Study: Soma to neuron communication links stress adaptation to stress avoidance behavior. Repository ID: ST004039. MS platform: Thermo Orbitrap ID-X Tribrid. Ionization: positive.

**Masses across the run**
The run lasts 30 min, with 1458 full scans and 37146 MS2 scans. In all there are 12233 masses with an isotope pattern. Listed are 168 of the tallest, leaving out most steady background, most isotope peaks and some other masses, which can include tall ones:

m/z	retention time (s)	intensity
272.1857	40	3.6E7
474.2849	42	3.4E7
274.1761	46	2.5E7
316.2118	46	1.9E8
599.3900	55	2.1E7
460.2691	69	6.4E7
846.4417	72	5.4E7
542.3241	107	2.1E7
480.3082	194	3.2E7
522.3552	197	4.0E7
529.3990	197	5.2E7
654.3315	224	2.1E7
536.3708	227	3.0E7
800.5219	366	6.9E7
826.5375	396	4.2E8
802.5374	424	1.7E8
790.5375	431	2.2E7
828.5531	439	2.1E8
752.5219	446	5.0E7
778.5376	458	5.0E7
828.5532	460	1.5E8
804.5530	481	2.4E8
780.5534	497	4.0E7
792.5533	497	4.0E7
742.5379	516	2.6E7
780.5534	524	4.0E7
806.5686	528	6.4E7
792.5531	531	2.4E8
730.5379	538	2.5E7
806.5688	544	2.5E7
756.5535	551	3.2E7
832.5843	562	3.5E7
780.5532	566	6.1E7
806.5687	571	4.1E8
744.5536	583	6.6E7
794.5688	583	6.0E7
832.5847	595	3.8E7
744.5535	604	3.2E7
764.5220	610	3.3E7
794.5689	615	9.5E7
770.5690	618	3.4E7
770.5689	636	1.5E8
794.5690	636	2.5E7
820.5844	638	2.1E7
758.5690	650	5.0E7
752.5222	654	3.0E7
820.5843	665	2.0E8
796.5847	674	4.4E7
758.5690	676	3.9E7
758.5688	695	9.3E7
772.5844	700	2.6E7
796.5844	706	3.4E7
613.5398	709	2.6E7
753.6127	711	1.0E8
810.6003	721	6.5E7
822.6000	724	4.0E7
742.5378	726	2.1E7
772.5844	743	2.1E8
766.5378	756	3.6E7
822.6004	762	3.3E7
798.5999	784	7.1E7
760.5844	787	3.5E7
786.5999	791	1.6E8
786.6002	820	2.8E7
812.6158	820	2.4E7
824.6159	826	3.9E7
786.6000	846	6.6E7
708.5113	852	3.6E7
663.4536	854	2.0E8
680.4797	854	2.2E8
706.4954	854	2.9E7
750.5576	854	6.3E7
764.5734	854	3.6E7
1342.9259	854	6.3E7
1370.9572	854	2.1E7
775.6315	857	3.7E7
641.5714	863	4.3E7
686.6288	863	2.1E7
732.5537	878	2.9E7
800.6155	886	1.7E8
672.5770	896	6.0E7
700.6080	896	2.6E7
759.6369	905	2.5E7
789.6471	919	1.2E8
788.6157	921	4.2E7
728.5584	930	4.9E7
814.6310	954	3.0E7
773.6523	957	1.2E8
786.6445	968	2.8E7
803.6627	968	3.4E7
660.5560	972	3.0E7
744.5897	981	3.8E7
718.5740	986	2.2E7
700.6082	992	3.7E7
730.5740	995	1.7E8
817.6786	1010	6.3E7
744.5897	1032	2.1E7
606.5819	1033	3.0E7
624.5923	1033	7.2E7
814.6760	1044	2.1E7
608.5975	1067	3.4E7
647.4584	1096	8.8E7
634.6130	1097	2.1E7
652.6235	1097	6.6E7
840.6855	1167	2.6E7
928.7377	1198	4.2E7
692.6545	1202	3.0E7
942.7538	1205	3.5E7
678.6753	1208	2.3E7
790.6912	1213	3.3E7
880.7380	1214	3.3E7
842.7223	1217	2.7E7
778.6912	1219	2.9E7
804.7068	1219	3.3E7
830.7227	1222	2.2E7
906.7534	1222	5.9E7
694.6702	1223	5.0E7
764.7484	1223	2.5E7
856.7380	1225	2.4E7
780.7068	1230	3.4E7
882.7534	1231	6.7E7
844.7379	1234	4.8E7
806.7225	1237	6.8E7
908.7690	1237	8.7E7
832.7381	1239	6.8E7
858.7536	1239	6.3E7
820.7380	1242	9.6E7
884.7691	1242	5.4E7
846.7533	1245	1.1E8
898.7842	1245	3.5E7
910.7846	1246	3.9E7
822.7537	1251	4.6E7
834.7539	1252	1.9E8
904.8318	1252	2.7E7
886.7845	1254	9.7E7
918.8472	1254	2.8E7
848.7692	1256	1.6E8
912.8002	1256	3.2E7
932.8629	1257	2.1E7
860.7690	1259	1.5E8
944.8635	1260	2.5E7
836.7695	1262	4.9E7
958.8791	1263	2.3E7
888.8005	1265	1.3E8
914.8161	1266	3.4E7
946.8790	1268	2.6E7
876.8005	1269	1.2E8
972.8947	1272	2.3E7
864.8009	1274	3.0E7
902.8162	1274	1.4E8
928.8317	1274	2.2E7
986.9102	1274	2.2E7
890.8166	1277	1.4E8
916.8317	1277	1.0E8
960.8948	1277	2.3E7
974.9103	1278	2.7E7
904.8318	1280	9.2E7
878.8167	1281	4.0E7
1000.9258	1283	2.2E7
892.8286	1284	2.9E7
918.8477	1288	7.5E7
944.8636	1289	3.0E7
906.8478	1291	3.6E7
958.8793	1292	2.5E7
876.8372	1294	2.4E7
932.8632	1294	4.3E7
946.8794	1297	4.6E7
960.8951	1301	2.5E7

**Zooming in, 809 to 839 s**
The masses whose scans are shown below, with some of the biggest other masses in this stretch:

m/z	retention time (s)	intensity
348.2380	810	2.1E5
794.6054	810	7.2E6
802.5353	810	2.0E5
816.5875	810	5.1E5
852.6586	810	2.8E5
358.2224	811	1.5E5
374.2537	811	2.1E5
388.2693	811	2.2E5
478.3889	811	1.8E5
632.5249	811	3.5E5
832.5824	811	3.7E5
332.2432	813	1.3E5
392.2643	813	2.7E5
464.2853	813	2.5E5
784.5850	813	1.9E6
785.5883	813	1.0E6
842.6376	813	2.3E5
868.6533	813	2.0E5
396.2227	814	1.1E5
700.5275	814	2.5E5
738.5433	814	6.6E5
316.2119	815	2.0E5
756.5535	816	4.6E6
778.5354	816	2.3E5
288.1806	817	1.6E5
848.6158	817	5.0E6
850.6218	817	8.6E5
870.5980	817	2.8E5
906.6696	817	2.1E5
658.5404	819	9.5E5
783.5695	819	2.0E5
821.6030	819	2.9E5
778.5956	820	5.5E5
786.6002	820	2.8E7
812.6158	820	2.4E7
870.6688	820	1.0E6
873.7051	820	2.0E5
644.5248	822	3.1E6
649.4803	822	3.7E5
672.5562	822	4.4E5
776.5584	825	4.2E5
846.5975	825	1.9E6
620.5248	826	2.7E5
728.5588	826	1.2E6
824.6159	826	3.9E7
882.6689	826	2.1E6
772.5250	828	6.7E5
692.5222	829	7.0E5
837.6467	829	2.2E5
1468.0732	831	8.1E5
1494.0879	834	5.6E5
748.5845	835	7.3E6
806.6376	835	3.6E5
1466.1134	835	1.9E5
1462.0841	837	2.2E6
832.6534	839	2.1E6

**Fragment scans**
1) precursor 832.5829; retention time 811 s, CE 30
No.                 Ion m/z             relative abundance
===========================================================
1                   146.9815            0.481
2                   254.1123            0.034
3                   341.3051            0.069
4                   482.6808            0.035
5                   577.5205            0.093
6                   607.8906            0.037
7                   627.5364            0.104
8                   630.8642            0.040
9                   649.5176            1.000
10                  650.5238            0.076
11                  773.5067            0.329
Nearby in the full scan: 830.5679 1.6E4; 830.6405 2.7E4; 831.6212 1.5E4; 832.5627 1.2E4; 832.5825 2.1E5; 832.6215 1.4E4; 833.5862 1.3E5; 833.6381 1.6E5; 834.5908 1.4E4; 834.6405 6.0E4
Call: Composition C46H84NNaO8P+; not identified further. Class: Glycerophospholipids.
Peak assignments: 146.9815 = C2H5NaO4P+; 341.3051 = C21H41O3+; 627.5364 = C44H69NO+•; 649.5176 = C43H69O4+; 773.5067 = C43H75NaO8P+ loss of C3H9N

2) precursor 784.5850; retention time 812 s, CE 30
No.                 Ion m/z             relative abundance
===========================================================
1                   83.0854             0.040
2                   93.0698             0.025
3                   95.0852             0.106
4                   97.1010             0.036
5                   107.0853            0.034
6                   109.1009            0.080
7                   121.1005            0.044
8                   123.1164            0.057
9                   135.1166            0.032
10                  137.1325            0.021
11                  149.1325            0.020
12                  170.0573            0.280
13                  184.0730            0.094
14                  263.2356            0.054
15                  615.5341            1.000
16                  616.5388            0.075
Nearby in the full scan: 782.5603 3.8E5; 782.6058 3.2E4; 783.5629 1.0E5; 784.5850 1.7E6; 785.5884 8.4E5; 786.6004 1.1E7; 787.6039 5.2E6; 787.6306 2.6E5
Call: Likely formula C44H82NO8P ([M+H]+, ion C44H83NO8P+). Class: Glycerophospholipids.
Chance of each structure for C44H82NO8P [M+H]+: 10% CCCCCC=CCC=CCCCCCCCC(=O)OCC(COP(=O)(O)OCCN(C)C)OC(=O)CCCCCCCCC=CCCCCCCCC (in silico); 90% other
Peak assignments: 83.0854 = C6H11+; 95.0852 = C7H11+; 109.1009 = C8H13+; 121.1005 = C9H13+; 123.1164 = C9H15+; 170.0573 = C4H13NO4P+; 184.0730 = C5H15NO4P+; 263.2356 = C18H31O+; 615.5341 = C40H71O4+ loss of C4H12NO4P

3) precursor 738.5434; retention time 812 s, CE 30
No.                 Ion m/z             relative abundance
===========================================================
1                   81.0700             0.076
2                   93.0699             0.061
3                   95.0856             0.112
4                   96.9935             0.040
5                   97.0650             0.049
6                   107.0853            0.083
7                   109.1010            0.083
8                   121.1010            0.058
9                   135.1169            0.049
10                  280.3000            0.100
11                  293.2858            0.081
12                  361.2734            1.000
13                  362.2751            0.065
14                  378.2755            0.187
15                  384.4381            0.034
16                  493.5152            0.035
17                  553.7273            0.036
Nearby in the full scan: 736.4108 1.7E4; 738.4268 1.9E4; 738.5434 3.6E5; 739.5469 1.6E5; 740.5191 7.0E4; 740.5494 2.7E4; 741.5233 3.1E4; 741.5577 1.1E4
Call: Composition C42H77NO7P+; not identified further. Class: Glycerophospholipids.
Peak assignments: 81.0700 = C6H9+; 93.0699 = C7H9+; 95.0856 = C7H11+; 97.0650 = C6H9O+; 107.0853 = C8H11+; 109.1010 = C8H13+; 121.1010 = C9H13+; 135.1169 = C10H15+; 280.3000 = C19H38N+; 361.2734 = C23H37O3+; 378.2755 = C19H41NO4P+

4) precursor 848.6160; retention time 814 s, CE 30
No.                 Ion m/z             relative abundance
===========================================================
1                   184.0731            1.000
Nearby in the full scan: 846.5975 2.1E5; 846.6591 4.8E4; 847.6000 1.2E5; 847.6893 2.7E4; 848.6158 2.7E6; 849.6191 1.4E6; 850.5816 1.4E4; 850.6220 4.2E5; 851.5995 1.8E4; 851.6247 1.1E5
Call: Best ion formula, uncertain: C49H87NO8P+.
Peak assignments: 184.0731 = C5H15NO4P+

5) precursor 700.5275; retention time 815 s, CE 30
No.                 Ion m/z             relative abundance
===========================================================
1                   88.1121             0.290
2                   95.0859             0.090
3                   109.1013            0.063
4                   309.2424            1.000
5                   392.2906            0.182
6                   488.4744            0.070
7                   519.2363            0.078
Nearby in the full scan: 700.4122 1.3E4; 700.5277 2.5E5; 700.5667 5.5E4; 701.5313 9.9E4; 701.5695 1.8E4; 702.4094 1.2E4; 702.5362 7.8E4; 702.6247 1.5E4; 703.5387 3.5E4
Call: Likely formula C39H74NO7P ([M+H]+, ion C39H75NO7P+). Class: Glycerophospholipids.
Peak assignments: 88.1121 = C5H14N+; 95.0859 = C7H11+; 109.1013 = C8H13+; 309.2424 = C19H33O3+; 392.2906 = C20H43NO4P+

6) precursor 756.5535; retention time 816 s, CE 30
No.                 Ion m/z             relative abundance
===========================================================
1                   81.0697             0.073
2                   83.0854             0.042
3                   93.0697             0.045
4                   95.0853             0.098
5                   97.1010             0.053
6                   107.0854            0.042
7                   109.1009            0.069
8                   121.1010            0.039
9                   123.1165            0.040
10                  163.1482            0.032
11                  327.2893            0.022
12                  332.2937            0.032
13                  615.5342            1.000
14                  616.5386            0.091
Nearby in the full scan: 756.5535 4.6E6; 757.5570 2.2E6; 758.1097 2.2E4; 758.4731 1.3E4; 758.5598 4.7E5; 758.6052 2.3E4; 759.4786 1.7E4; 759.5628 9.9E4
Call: [M+H]+ of PE 37:3, C42H78NO8P (rule-based lipid annotation).
Peak assignments: 81.0697 = C6H9+; 83.0854 = C6H11+; 93.0697 = C7H9+; 95.0853 = C7H11+; 97.1010 = C7H13+; 107.0854 = C8H11+; 109.1009 = C8H13+; 123.1165 = C9H15+; 615.5342 = C40H71O4+ loss of C2H8NO4P

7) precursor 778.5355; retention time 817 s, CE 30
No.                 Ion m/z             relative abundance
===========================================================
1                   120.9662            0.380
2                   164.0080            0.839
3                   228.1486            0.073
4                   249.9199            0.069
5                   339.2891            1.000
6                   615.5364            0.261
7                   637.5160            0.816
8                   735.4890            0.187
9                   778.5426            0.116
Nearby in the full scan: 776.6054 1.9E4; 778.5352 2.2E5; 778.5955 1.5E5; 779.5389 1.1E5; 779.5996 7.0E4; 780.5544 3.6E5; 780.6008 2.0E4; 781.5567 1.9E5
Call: Best ion formula, uncertain: C42H78NNaO8P+.
Peak assignments: 164.0080 = C2H8NNaO4P+; 339.2891 = C21H39O3+; 778.5426 = precursor

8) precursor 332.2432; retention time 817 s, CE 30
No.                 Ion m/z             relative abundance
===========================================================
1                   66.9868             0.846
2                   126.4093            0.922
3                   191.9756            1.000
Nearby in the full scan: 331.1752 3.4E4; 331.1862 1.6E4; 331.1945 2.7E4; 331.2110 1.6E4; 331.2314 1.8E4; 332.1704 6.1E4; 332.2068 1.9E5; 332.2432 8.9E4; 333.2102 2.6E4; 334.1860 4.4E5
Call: Best ion formula, uncertain: C17H34NO5+. This scan alone may not settle the call. Much of the strong signal is not assigned to this ion. The spectrum may be mixed.

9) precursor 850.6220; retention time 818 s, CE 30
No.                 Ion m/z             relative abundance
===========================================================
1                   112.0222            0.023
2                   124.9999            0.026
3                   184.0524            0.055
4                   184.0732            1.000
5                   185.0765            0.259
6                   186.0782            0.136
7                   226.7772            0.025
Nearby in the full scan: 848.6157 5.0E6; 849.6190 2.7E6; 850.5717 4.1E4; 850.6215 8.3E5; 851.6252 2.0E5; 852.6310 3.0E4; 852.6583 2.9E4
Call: Best ion formula, uncertain: C49H87NO8P+.

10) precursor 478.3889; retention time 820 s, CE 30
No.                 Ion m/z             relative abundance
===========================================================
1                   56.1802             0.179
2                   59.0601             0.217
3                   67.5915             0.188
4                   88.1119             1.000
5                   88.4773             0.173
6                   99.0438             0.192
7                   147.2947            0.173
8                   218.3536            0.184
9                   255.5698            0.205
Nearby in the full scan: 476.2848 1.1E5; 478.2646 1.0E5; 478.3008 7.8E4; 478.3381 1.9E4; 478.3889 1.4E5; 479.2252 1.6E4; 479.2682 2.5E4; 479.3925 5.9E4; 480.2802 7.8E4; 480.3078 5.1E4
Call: Best ion formula, uncertain: C29H52NO4+. Much of the strong signal is not assigned to this ion. The spectrum may be mixed.

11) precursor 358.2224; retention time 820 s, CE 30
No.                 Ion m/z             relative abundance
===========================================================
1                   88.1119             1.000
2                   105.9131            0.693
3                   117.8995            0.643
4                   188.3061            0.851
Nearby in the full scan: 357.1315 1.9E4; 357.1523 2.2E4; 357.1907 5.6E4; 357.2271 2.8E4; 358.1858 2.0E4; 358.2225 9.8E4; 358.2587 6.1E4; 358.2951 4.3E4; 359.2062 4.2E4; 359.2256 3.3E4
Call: Best ion formula, uncertain: C18H32NO6+. This ion alone may not settle the call. Much of the strong signal is not assigned to this ion. The spectrum may be mixed.

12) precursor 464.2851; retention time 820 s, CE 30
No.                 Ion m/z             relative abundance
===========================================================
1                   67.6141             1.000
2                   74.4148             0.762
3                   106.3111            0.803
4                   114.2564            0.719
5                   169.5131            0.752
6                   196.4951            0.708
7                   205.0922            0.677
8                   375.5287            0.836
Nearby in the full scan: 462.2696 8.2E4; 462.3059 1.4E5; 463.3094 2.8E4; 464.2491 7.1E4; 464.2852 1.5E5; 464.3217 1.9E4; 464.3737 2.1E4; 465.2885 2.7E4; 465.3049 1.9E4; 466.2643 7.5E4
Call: Best ion formula, uncertain: C22H42NO9+. This ion alone may not settle the call. Much of the strong signal is not assigned to this ion.

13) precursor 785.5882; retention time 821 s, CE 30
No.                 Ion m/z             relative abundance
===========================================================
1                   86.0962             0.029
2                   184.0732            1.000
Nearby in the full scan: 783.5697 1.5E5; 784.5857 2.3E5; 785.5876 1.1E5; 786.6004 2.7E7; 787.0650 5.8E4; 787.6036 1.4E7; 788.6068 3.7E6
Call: Composition C44H83NO8P+; not identified further. Class: Glycerophospholipids. The selected precursor is its M+1 isotope peak.

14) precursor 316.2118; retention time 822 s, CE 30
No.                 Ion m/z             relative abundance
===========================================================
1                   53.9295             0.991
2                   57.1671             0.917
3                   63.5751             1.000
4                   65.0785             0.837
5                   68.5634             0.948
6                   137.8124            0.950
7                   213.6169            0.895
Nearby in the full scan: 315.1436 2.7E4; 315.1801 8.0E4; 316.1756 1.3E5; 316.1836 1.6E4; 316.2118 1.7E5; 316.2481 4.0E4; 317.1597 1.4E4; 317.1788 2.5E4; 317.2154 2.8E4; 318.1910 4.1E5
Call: Best ion formula, uncertain: C16H30NO5+. This scan alone may not settle the call. Much of the strong signal is not assigned to this ion. The spectrum may be mixed.

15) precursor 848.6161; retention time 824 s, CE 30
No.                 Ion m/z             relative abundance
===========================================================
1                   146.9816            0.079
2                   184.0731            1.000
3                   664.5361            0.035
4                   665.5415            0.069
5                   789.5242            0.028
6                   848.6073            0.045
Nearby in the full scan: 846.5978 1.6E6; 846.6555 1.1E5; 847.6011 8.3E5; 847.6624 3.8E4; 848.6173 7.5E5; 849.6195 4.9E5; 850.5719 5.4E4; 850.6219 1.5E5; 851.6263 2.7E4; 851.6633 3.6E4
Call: Best ion formula, uncertain: C49H87NO8P+.
Peak assignments: 184.0731 = C5H15NO4P+; 848.6073 = precursor

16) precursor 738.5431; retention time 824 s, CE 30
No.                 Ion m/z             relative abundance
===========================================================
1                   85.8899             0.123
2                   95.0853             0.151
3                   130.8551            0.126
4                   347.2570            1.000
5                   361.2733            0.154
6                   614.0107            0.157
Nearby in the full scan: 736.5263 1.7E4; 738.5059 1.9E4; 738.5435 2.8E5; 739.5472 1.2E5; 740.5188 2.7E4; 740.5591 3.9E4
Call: Best ion formula, uncertain: C42H77NO7P+. Class: Glycerophospholipids.
Peak assignments: 95.0853 = C7H11+; 347.2570 = C22H35O3+; 361.2733 = C23H37O3+

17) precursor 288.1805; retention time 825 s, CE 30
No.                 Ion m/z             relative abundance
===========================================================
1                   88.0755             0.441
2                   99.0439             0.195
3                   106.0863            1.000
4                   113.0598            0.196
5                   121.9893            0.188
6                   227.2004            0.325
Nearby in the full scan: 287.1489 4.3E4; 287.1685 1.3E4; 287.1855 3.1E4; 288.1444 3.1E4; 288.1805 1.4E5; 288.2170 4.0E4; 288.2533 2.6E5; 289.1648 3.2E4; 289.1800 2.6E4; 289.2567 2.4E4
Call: Composition C14H26NO5+; not identified further. This scan alone may not settle the call. The spectrum may be mixed.
Peak assignments: 88.0755 = C4H10NO+; 99.0439 = C5H7O2+ loss of C9H19NO3; 106.0863 = C4H12NO2+ loss of C10H14O3; 113.0598 = C6H9O2+ loss of C8H17NO3

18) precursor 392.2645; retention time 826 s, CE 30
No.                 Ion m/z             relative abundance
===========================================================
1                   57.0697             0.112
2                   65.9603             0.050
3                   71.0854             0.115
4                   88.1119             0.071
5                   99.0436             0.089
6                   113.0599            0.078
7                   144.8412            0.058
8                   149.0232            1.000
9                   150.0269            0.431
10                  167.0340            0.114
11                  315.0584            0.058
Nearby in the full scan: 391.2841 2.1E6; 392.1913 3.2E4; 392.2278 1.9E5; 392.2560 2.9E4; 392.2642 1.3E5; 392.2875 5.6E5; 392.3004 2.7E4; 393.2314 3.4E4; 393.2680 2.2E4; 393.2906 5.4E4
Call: Low-mass fragments fit 113.0599 C6H9O2+, 99.0436 C5H7O2+, 88.1119 C5H14N+, 71.0854 C5H11+, 57.0697 C4H9+. No formula scored well. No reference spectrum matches. The spectrum may be mixed.

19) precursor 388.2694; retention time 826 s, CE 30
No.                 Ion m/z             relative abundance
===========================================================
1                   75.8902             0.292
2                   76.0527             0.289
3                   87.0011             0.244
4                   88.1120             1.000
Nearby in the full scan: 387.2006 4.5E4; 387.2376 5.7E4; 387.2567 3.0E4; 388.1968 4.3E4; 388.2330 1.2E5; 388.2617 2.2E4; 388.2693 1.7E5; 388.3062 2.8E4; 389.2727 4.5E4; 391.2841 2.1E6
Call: Best ion formula, uncertain: C20H38NO6+. This ion alone may not settle the call. The spectrum may be mixed.
Peak assignments: 88.1120 = C5H14N+

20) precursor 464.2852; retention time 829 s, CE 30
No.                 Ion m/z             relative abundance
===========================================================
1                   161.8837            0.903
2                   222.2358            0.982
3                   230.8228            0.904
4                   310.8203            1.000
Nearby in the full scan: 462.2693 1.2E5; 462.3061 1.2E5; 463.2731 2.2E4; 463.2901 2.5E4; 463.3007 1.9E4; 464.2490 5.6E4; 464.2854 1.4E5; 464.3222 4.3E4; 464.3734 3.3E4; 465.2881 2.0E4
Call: Best ion formula, uncertain: C22H42NO9+. This ion alone may not settle the call. Much of the strong signal is not assigned to this ion.

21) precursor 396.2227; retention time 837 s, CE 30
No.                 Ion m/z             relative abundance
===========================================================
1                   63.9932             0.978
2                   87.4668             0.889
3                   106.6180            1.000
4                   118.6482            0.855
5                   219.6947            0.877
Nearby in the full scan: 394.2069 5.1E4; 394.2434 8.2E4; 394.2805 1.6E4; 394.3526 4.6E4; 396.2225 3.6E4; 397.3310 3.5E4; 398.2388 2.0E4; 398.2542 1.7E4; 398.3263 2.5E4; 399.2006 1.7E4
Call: Best ion formula, uncertain: C17H34NO9+. This ion alone may not settle the call. Much of the strong signal is not assigned to this ion.

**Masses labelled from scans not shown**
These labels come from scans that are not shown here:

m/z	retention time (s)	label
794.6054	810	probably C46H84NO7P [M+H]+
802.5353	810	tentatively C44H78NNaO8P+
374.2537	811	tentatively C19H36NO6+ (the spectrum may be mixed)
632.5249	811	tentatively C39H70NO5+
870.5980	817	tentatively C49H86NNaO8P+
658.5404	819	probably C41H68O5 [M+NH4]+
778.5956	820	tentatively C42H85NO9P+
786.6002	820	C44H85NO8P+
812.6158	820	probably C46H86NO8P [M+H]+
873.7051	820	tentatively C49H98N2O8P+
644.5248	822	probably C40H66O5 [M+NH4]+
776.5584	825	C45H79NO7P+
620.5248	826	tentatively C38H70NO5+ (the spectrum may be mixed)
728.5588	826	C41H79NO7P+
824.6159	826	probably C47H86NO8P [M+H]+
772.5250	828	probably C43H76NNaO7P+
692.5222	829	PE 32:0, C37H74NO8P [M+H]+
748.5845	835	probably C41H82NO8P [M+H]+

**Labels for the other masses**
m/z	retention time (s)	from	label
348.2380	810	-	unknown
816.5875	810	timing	probably [M+Na]+ of the molecule that gives 794.6054 (C46H84NO7P)
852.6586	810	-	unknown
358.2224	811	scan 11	tentatively C18H32NO6+ (the spectrum may be mixed)
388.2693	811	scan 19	tentatively C20H38NO6+ (the spectrum may be mixed)
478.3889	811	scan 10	tentatively C29H52NO4+ (the spectrum may be mixed)
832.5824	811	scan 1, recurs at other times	C46H84NNaO8P+ (perhaps background, or a peak's tail)
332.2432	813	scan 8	tentatively C17H34NO5+ (the spectrum may be mixed)
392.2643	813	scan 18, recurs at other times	unknown (perhaps background, or a peak's tail)
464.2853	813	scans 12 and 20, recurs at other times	tentatively C22H42NO9+ (the spectrum may be mixed) (perhaps background, or a peak's tail)
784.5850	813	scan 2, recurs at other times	probably C44H82NO8P [M+H]+ (perhaps background, or a peak's tail)
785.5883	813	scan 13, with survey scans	probably an isotope peak of 784.5850
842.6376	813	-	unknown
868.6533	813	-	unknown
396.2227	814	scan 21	tentatively C17H34NO9+ (the spectrum may be mixed)
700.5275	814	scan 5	probably C39H74NO7P [M+H]+
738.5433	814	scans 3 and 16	C42H77NO7P+
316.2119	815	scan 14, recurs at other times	tentatively C16H30NO5+ (the spectrum may be mixed) (perhaps background, or a peak's tail)
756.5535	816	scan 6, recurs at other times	PE 37:3, C42H78NO8P [M+H]+ (perhaps background, or a peak's tail)
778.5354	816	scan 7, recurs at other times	tentatively C42H78NNaO8P+ (perhaps background, or a peak's tail)
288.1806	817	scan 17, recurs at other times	probably C14H26NO5+ (the spectrum may be mixed) (perhaps background, or a peak's tail)
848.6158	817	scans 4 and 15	tentatively C49H87NO8P+
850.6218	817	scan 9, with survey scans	probably an isotope peak of 848.6158
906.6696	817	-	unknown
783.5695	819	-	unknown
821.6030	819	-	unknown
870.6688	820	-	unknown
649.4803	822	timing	probably [M+Na]+ of the molecule that gives 644.5248 (C40H66O5)
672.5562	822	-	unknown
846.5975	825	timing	probably [M+Na]+ of the molecule that gives 824.6159 (C47H86NO8P)
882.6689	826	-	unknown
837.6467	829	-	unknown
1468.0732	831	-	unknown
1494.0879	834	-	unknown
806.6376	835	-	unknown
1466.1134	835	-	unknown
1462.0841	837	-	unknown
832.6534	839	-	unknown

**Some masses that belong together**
- At 810 s, 2 masses probably come from one molecule, C46H84NO7P: 794.6054 [M+H]+ and 816.5875 [M+Na]+.
- At 822 s, 2 masses probably come from one molecule, C40H66O5: 644.5248 [M+NH4]+ and 649.4803 [M+Na]+.
- At 826 s, 2 masses probably come from one molecule, C47H86NO8P: 824.6159 [M+H]+ and 846.5975 [M+Na]+.